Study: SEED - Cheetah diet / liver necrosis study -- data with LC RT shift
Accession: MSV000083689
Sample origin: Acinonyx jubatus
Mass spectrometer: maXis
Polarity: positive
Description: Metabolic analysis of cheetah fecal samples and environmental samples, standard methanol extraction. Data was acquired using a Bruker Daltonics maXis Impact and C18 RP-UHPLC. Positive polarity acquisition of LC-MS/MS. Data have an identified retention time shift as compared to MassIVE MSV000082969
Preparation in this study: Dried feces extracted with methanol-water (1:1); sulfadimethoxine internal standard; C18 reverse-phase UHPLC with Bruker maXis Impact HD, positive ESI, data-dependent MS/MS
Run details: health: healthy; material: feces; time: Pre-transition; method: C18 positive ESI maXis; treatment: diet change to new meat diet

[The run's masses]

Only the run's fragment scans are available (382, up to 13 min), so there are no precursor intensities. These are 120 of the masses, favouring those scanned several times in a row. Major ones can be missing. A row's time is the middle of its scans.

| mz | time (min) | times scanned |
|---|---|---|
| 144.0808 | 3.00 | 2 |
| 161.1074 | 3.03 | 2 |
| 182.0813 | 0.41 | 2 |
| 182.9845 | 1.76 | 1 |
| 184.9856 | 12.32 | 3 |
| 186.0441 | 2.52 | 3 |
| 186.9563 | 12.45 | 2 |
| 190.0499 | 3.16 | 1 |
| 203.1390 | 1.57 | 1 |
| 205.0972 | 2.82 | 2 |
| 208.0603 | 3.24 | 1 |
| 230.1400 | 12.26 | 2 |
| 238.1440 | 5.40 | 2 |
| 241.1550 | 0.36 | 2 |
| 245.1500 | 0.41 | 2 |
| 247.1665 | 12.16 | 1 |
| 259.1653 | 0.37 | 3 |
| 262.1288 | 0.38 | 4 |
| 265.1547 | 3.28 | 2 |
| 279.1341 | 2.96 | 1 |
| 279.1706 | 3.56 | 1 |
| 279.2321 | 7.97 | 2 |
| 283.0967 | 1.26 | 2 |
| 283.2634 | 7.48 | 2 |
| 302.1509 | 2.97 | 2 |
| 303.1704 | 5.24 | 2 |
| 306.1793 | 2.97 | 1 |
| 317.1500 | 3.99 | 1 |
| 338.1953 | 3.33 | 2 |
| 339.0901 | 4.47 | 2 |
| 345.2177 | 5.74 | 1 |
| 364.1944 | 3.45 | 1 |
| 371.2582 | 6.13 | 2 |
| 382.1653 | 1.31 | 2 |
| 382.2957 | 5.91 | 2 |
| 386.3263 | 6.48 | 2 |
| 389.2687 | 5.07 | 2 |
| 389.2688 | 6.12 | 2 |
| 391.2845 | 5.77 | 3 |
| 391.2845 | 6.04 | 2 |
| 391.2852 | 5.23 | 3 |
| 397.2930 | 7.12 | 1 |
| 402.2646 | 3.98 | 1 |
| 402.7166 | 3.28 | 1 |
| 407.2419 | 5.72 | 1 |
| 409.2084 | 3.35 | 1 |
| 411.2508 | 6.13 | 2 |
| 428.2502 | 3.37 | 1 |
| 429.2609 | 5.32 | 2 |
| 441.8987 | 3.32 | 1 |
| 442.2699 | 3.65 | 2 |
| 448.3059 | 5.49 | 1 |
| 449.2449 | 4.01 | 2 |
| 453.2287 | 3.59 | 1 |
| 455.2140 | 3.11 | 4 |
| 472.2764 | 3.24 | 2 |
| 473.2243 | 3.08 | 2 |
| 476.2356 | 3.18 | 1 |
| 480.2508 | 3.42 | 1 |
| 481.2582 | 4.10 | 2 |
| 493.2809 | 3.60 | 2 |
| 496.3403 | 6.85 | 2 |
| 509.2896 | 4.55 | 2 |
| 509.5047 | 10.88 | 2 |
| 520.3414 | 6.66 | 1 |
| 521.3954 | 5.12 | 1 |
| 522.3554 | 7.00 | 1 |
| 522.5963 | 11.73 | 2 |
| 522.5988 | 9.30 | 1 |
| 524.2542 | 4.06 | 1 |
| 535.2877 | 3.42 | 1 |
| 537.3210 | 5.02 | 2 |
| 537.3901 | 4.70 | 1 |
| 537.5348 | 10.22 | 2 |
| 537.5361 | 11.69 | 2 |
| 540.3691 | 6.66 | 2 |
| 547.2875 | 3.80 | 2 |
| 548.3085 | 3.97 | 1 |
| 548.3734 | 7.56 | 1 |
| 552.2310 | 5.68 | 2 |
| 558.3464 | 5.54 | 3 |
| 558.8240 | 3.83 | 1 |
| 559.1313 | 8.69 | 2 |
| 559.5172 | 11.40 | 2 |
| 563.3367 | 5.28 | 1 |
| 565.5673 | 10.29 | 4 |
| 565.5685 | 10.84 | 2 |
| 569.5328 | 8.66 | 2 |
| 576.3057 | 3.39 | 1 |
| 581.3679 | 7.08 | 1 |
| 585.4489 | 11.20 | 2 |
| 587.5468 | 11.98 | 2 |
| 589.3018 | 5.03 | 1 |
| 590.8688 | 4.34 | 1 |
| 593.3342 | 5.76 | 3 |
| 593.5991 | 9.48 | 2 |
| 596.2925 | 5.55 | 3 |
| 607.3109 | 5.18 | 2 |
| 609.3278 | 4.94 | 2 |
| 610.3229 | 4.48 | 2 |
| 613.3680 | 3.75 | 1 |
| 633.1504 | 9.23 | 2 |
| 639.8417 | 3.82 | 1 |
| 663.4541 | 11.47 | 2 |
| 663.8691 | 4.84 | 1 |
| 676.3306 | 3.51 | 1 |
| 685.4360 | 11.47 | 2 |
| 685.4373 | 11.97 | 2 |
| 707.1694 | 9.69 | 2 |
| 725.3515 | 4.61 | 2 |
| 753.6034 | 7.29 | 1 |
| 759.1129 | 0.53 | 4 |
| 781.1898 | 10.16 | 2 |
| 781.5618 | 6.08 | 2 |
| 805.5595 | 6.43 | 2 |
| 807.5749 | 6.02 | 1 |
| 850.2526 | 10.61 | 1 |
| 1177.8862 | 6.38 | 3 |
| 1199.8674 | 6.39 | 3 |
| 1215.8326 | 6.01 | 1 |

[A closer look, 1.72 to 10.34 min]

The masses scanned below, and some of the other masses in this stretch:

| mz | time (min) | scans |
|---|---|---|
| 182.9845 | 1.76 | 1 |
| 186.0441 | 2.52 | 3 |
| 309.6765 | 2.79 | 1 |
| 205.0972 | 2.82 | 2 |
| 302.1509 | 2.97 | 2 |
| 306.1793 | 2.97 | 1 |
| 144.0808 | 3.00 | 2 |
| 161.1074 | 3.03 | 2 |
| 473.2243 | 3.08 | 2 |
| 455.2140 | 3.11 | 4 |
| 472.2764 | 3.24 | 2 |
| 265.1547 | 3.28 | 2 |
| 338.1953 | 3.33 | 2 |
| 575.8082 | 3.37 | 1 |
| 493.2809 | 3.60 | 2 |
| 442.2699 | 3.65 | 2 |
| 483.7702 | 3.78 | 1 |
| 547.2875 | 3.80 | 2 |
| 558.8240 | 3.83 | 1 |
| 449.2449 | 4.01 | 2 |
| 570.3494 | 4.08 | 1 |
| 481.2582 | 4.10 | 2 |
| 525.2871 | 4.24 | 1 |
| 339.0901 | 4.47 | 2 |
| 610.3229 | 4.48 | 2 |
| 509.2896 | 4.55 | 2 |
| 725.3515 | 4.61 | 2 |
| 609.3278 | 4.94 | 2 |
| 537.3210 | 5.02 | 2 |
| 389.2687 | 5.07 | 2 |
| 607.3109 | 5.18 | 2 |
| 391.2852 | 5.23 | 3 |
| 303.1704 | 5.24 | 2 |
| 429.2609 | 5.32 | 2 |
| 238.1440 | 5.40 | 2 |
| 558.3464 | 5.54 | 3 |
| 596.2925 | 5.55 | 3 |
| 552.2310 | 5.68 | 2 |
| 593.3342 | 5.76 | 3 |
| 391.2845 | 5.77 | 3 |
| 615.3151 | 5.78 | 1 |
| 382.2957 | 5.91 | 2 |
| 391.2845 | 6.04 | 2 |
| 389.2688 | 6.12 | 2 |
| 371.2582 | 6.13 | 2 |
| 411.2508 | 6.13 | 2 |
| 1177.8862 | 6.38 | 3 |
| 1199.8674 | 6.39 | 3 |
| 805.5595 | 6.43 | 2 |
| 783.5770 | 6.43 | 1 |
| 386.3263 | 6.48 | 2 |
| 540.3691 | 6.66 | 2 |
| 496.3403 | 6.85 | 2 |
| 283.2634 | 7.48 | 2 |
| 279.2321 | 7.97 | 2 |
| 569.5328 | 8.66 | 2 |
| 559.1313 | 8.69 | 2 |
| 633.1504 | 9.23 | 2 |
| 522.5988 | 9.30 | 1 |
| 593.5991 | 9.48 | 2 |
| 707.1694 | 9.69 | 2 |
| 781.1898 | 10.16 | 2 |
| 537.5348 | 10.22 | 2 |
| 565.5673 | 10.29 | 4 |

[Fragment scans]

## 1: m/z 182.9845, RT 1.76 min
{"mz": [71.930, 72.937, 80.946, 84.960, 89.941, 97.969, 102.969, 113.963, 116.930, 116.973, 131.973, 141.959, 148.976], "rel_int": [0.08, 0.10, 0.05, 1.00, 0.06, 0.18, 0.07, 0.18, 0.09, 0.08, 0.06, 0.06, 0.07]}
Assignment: Likely inorganic or metal-containing ion.

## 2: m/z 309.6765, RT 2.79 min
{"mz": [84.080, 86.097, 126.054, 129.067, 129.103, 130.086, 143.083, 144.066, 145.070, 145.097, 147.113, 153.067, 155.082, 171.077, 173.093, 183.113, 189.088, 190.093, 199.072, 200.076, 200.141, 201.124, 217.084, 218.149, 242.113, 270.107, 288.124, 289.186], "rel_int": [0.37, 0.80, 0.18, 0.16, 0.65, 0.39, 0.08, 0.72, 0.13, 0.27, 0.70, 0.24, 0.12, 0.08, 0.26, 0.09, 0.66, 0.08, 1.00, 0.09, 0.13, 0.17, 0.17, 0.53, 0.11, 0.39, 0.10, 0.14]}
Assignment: Small ions: 86.097 C5H12N+. Commonly read as 86.097 (leucine or isoleucine immonium), though other structures fit.

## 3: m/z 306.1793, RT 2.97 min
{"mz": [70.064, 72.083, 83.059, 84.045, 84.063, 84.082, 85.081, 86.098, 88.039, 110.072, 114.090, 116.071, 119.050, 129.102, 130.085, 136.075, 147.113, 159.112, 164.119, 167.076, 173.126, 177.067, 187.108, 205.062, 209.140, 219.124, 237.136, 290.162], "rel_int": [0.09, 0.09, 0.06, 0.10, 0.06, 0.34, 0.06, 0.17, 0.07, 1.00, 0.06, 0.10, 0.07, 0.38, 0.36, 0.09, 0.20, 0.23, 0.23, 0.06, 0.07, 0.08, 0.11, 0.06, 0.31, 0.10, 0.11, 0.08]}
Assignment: Small ions: 147.113 C6H15N2O2+, 116.071 C5H10NO2+, 88.039 C3H6NO2+, 84.045 C4H6NO+.

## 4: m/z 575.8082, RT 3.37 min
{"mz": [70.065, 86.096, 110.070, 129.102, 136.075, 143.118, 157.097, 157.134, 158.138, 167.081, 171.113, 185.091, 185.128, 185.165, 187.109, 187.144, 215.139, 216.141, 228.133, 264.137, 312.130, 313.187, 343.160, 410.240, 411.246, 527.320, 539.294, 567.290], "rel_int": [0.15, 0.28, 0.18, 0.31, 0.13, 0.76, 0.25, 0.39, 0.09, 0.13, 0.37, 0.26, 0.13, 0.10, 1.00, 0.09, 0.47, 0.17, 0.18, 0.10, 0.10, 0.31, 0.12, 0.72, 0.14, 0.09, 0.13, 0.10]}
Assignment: Small ions: 171.113 C8H15N2O2+, 157.134 C8H17N2O+, 143.118 C7H15N2O+, 129.102 C6H13N2O+, 86.096 C5H12N+. Commonly read as 86.096 (leucine or isoleucine immonium), though other structures fit.

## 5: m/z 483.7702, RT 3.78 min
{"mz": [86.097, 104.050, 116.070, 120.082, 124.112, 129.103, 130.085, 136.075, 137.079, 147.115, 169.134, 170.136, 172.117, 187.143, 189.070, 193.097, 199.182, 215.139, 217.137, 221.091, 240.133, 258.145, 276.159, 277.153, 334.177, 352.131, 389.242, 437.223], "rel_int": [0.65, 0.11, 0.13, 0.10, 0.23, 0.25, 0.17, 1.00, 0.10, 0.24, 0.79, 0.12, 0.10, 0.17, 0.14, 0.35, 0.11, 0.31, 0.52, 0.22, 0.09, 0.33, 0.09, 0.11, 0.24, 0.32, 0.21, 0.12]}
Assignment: Small ions: 169.134 C9H17N2O+, 129.103 C6H13N2O+, 124.112 C8H14N+, 86.097 C5H12N+. Commonly read as 86.097 (leucine or isoleucine immonium), though other structures fit.

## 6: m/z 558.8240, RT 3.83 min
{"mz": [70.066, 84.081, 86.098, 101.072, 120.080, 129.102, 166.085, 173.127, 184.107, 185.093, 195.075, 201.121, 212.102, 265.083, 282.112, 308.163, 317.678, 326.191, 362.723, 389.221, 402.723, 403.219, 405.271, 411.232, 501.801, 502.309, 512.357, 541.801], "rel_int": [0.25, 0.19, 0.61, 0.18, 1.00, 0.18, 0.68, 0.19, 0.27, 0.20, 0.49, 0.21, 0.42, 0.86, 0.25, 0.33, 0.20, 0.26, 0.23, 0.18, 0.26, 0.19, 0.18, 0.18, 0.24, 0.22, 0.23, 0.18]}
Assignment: Small ions: 84.081 C5H10N+, 70.066 C4H8N+. Commonly read as 84.081 (lysine or pipecolate immonium), 70.066 (proline immonium), though other structures fit.

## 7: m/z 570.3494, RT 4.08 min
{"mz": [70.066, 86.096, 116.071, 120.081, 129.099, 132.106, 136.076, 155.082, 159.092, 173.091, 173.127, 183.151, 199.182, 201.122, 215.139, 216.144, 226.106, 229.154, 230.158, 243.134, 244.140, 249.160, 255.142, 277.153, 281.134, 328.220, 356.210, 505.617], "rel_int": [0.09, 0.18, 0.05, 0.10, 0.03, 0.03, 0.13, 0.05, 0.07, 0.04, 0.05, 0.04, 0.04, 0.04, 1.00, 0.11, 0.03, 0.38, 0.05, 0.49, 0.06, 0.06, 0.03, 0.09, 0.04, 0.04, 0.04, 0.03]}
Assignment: Ion C27H48N5O8+, likely [M+H]+ of C27H47N5O8; structure open.

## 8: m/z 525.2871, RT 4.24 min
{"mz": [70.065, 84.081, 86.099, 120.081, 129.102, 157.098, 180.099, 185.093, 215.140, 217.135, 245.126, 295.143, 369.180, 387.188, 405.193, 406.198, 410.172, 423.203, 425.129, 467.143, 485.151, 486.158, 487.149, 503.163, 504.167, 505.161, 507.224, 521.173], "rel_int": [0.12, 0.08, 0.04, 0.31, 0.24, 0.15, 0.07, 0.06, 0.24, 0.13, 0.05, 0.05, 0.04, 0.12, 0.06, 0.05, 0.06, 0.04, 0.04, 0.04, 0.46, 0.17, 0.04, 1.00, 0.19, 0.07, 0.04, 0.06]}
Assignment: Small ions: 157.098 C7H13N2O2+, 129.102 C6H13N2O+, 120.081 C8H10N+, 84.081 C5H10N+, 70.065 C4H8N+. Commonly read as 120.081 (phenylalanine immonium), though other structures fit.

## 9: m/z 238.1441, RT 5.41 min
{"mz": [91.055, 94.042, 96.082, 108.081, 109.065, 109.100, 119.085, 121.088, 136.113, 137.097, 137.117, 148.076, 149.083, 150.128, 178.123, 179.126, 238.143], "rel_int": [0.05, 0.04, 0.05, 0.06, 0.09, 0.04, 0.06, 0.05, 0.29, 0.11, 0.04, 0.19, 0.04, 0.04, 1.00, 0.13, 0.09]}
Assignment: Ion C13H20NO3+, likely [M+H]+ of C13H19NO3; structure open.

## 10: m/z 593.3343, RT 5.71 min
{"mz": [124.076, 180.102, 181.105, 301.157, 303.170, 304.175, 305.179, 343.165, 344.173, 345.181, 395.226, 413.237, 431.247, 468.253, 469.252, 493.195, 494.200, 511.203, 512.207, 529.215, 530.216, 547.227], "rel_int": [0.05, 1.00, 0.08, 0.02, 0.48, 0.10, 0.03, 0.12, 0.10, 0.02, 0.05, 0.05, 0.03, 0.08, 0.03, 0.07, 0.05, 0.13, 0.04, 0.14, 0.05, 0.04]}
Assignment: Tentatively Urobilinogen, CCC1=C(C)C(Cc2[nH]c(Cc3[nH]c(CC4NC(=O)C(C)=C4CC)c(C)c3CCC(=O)O)c(CCC(=O)O)c2C)NC1=O (C33H44N4O6, [M+H]+).
Ranked candidates for C33H44N4O6 [M+H]+: Urobilinogen, CCC1=C(C)C(Cc2[nH]c(Cc3[nH]c(CC4NC(=O)C(C)=C4CC)c(C)c3CCC(=O)O)c(CCC(=O)O)c2C)NC1=O: 0.62 | CCC1=C(C)C(Cc2[nH]c(Cc3[nH]c(CC4NC(=O)C(CC)=C4C)c(C)c3CCC(=O)O)c(CCC(=O)O)c2C)NC1=O: 0.06 | other: 0.32

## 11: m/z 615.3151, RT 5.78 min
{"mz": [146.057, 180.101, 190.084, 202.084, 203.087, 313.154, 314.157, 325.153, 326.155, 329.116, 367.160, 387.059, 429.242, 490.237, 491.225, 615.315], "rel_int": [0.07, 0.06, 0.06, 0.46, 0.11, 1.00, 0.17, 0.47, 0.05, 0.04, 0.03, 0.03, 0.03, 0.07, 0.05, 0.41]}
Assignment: Appears at about the same time as scan 10, and the two masses fit one molecule, C33H44N4O6, as [M+H]+ there and [M+Na]+ here. Assigned ions: 325.153 C17H22N2NaO3+, 313.154 C18H21N2O3+, 202.084 C10H13NNaO2+, 190.084 C9H13NNaO2+. Likely Urobilinogen, CCC1=C(C)C(Cc2[nH]c(Cc3[nH]c(CC4NC(=O)C(C)=C4CC)c(C)c3CCC(=O)O)c(CCC(=O)O)c2C)NC1=O (C33H44N4O6, [M+Na]+).
Ranked candidates for C33H44N4O6 [M+Na]+: Urobilinogen, CCC1=C(C)C(Cc2[nH]c(Cc3[nH]c(CC4NC(=O)C(C)=C4CC)c(C)c3CCC(=O)O)c(CCC(=O)O)c2C)NC1=O: 0.72 | CCC1=C(C)C(Cc2[nH]c(Cc3[nH]c(CC4NC(=O)C(CC)=C4C)c(C)c3CCC(=O)O)c(CCC(=O)O)c2C)NC1=O: 0.08 | other: 0.20

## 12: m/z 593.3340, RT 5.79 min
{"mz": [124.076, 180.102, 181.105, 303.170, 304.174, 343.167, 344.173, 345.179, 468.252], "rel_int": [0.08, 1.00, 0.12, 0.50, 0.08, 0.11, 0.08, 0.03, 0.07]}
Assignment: Appears at about the same time as scan 11, and the two masses fit one molecule, C33H44N4O6, as [M+Na]+ there and [M+H]+ here. Fragment formulas: 303.170 C17H23N2O3+, 180.102 C10H14NO2+. Tentatively Urobilinogen, CCC1=C(C)C(Cc2[nH]c(Cc3[nH]c(CC4NC(=O)C(C)=C4CC)c(C)c3CCC(=O)O)c(CCC(=O)O)c2C)NC1=O (C33H44N4O6, [M+H]+).
Ranked candidates for C33H44N4O6 [M+H]+: Urobilinogen, CCC1=C(C)C(Cc2[nH]c(Cc3[nH]c(CC4NC(=O)C(C)=C4CC)c(C)c3CCC(=O)O)c(CCC(=O)O)c2C)NC1=O: 0.70 | CCC1=C(C)C(Cc2[nH]c(Cc3[nH]c(CC4NC(=O)C(CC)=C4C)c(C)c3CCC(=O)O)c(CCC(=O)O)c2C)NC1=O: 0.06 | other: 0.24

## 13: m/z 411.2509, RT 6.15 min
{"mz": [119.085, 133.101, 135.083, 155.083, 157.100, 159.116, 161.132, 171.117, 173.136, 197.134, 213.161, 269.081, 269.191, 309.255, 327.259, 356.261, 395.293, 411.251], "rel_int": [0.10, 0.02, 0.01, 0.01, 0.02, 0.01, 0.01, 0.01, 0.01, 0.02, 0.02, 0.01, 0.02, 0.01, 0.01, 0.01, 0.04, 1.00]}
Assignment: Ion formula probably C24H36NaO4+.
Ranked candidates for C24H36O4 [M+Na]+: C=CC1(C)CCC2C(=CCC3C(C)(COC(C)=O)CC(OC(C)=O)CC23C)C1: 0.10 | C=C1C2CCC3C4(C)CCC(OC(C)=O)C(C)(C)C4CCC3(C2)C1OC(C)=O: 0.07 | C=C1C2CCC3C4(C)CCCC(C)(C)C4CCC3(C1OC(C)=O)C2OC(C)=O: 0.05 | other: 0.78

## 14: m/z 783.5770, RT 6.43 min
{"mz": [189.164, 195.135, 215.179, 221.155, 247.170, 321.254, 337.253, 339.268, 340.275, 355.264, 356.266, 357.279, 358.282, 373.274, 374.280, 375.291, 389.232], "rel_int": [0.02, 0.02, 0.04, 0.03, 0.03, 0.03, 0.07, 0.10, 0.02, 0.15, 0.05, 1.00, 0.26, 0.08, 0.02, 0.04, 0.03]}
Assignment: Peaks explained: 357.279 C24H37O2+, 355.264 C24H35O2+, 339.268 C24H35O+. Tentatively CC(CCC(=O)O)C1CCC2C3C(O)CC4CC(OC(=O)CCC(C)C5CCC6C7C(O)CC8CC(O)CCC8(C)C7CC(O)C56C)CCC4(C)C3CCC12C or a related isomer (C48H78O8, [M+H]+).
Ranked candidates for C48H78O8 [M+H]+: CC(CCC(=O)O)C1CCC2C3C(O)CC4CC(OC(=O)CCC(C)C5CCC6C7C(O)CC8CC(O)CCC8(C)C7CC(O)C56C)CCC4(C)C3CCC12C: 0.38 | CC(CCC(=O)OC1CCC2(C)C(C1)CC(O)C1C2CC(O)C2(C)C(C(C)CCC(=O)O)CCC12)C1CCC2C3CCC4CC(O)CCC4(C)C3CC(O)C12C: 0.10 | CC(CCC(=O)OC1CCC2(C)C(C1)CC(O)C1C2CC(O)C2(C)C(C(C)CCC(=O)O)CCC12)C1CCC2C3C(O)CC4CC(O)CCC4(C)C3CCC12C: 0.07 | other: 0.45

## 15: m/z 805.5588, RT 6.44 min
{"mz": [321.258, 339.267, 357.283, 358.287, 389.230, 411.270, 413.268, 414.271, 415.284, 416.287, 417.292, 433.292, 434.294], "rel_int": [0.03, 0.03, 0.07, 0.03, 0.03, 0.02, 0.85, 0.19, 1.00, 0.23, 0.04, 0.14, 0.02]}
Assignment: Appears at about the same time as scan 14, and together they fit one molecule, C48H78O8, as [M+H]+ there and [M+Na]+ here. That would make the ion C48H78NaO8+.
Ranked candidates for C48H78O8 [M+Na]+: CC(CCC(=O)OC1CCC2(C)C(C1)CC(O)C1C2CC(O)C2(C)C(C(C)CCC(=O)O)CCC12)C1CCC2C3CCC4CC(O)CCC4(C)C3CC(O)C12C: 0.13 | CC(CCC(=O)OC1CCC2(C)C(C1)CC(O)C1C2CC(O)C2(C)C(C(C)CCC(=O)O)CCC12)C1CCC2C3C(O)CC4CC(O)CCC4(C)C3CCC12C: 0.11 | other: 0.76

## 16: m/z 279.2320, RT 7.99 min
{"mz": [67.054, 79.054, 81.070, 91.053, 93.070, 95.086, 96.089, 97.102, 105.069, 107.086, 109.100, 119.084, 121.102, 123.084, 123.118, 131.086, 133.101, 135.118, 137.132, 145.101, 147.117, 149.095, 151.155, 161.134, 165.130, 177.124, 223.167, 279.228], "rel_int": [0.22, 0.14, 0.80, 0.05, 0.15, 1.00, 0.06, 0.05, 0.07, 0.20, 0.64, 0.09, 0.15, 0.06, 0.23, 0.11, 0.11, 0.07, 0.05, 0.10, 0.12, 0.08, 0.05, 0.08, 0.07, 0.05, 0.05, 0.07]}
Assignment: Fragments: 123.118 C9H15+, 109.100 C8H13+, 107.086 C8H11+, 95.086 C7H11+, 81.070 C6H9+, 67.054 C5H7+. Probably FA 18:3, C18H30O2, as [M+H]+.

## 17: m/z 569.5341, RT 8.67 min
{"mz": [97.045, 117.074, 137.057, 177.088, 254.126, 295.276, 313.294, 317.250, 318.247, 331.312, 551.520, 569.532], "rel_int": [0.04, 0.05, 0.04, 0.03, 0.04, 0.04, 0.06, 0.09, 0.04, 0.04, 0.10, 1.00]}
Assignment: Likely inorganic or metal-containing ion. A better scan would help confirm this.

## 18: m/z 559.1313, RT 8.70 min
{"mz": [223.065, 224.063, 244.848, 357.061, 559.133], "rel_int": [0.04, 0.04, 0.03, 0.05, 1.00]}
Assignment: Likely siloxane background ion. A better scan would help confirm this.

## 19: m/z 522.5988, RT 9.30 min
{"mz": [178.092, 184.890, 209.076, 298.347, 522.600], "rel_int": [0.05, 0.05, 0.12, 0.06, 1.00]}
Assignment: Ion formula probably C36H76N+. A better scan would help confirm this.

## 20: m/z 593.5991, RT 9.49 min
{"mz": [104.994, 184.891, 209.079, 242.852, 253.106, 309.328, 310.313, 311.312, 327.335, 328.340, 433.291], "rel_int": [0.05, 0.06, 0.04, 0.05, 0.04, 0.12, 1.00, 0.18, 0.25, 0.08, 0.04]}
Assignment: Ion formula probably C38H77N2O2+. The call may need more than this one scan.

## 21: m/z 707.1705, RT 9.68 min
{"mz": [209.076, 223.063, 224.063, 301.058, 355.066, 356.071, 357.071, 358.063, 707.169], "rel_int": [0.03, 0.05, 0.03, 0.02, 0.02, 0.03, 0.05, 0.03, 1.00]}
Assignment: Likely siloxane background ion. A better scan would help confirm this.

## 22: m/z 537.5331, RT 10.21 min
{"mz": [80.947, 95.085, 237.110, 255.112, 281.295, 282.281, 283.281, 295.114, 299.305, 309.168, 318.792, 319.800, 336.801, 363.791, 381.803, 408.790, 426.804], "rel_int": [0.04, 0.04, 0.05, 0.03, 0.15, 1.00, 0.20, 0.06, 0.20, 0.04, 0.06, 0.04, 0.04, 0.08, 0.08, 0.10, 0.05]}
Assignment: Ion formula C34H69N2O2+; adduct and structure open.

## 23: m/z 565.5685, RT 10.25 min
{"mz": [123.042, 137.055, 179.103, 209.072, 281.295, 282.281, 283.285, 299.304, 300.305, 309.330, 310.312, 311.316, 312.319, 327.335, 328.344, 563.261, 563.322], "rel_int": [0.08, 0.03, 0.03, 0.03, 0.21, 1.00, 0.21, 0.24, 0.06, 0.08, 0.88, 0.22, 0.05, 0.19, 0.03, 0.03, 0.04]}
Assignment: Ion formula probably C36H73N2O2+. The call may need more than this one scan.

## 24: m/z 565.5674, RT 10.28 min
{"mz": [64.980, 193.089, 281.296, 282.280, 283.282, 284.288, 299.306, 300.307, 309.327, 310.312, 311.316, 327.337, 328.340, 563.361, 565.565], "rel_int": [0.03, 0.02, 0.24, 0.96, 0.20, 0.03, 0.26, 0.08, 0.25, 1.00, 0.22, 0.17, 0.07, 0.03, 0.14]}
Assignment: Ion formula C36H73N2O2+; adduct and structure open.

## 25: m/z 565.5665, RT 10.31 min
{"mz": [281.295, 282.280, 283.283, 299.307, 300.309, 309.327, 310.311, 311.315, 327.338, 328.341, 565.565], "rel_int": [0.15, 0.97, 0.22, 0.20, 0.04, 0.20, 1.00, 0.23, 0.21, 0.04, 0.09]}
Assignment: Assigned product ions: 327.338 C20H43N2O+, 310.311 C20H40NO+, 309.327 C20H41N2+, 299.307 C18H39N2O+, 282.280 C18H36NO+, 281.295 C18H37N2+. [M+H]+ of C36H72N2O2; probably N-[2-(hexadecanoylamino)ethyl]octadecanamide, CCCCCCCCCCCCCCCCCC(=O)NCCNC(=O)CCCCCCCCCCCCCCC or a near isomer. Likely class: Fatty Acyls.

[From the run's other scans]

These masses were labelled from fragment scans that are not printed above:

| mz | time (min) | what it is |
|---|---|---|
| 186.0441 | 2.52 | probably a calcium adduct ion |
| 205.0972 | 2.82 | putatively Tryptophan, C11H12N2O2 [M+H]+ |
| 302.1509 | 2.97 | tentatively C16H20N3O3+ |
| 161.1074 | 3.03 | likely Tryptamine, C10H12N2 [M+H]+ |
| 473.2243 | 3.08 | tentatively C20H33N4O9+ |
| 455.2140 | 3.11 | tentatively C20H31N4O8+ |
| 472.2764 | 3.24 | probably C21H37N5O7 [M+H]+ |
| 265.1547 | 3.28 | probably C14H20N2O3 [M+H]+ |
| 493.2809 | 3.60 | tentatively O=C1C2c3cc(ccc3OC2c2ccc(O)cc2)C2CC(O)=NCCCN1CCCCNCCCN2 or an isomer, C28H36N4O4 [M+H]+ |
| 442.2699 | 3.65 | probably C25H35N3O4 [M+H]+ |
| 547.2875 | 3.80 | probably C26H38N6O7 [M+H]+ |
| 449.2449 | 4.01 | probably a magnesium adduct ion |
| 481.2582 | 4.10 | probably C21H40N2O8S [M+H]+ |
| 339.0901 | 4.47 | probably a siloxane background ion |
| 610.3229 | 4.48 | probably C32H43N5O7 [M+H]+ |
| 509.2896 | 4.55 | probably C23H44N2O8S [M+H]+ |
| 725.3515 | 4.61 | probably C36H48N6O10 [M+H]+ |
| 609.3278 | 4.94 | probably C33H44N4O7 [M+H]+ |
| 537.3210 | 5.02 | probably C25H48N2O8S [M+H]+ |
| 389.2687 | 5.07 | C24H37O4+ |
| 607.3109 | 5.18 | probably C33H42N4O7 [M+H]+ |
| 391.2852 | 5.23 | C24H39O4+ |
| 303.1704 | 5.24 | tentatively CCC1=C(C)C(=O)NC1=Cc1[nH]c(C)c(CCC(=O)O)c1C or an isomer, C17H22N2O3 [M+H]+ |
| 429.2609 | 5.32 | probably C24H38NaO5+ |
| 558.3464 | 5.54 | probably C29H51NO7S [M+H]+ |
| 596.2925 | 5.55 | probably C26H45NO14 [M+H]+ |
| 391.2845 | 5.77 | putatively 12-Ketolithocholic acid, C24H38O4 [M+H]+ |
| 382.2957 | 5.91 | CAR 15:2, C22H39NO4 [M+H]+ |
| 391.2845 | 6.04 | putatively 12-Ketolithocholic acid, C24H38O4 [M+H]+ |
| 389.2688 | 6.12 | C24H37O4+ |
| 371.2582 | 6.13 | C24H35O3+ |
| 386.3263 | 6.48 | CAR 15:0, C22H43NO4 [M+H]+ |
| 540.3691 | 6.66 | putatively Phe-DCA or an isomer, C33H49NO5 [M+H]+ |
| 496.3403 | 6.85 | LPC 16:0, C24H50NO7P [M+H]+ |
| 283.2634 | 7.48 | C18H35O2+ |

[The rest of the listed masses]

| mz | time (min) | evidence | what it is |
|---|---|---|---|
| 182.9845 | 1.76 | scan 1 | probably an inorganic or metal-containing ion |
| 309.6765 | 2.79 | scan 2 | not assigned |
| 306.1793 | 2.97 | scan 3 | not assigned |
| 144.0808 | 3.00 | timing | probably [M+H-NH3]+ of the molecule that gives 161.1074 (likely Tryptamine) |
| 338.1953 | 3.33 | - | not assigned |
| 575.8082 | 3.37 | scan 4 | not assigned |
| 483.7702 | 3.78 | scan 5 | not assigned |
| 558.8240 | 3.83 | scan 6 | not assigned |
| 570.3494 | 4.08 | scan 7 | probably C27H47N5O8 [M+H]+ |
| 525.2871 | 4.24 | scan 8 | not assigned |
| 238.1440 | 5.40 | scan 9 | probably C13H19NO3 [M+H]+ |
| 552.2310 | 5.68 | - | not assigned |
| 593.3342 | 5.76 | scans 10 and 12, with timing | probably [M+H]+ of the molecule that gives 615.3151 (likely Urobilinogen) |
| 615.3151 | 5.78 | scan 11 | likely Urobilinogen, C33H44N4O6 [M+Na]+ |
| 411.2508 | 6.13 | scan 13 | tentatively C24H36NaO4+ |
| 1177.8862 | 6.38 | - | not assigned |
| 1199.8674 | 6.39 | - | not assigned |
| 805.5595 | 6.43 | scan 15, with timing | probably [M+Na]+ of the molecule that gives 783.5770 (C48H78O8) |
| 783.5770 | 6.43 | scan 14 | tentatively CC(CCC(=O)O)C1CCC2C3C(O)CC4CC(OC(=O)CCC(C)C5CCC6C7C(O)CC8CC(O)CCC8(C)C7CC(O)C56C)CCC4(C)C3CCC12C or an isomer, C48H78O8 [M+H]+ |
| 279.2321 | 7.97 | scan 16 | likely FA 18:3, C18H30O2 [M+H]+ |
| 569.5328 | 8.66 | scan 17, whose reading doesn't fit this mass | not assigned |
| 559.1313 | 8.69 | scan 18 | probably a siloxane background ion |
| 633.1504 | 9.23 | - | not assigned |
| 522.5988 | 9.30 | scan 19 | tentatively C36H76N+ |
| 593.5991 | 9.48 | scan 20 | tentatively C38H77N2O2+ |
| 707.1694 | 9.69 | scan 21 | probably a siloxane background ion |
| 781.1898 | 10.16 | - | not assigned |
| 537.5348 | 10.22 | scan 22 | probably C34H69N2O2+ |
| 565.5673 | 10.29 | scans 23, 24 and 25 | likely N-[2-(hexadecanoylamino)ethyl]octadecanamide or an isomer, C36H72N2O2 [M+H]+, usually a lab contaminant |

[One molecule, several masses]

- At 3.03 min, 2 masses probably come from one molecule, likely Tryptamine (C10H12N2): 161.1074 [M+H]+ and 144.0808 [M+H-NH3]+.
- At 5.78 min, 2 masses probably come from one molecule, likely Urobilinogen (C33H44N4O6): 615.3151 [M+Na]+ and 593.3342 [M+H]+.
- At 6.43 min, 2 masses probably come from one molecule, tentatively CC(CCC(=O)O)C1CCC2C3C(O)CC4CC(OC(=O)CCC(C)C5CCC6C7C(O)CC8CC(O)CCC8(C)C7CC(O)C56C)CCC4(C)C3CCC12C or an isomer (C48H78O8): 783.5770 [M+H]+ and 805.5595 [M+Na]+.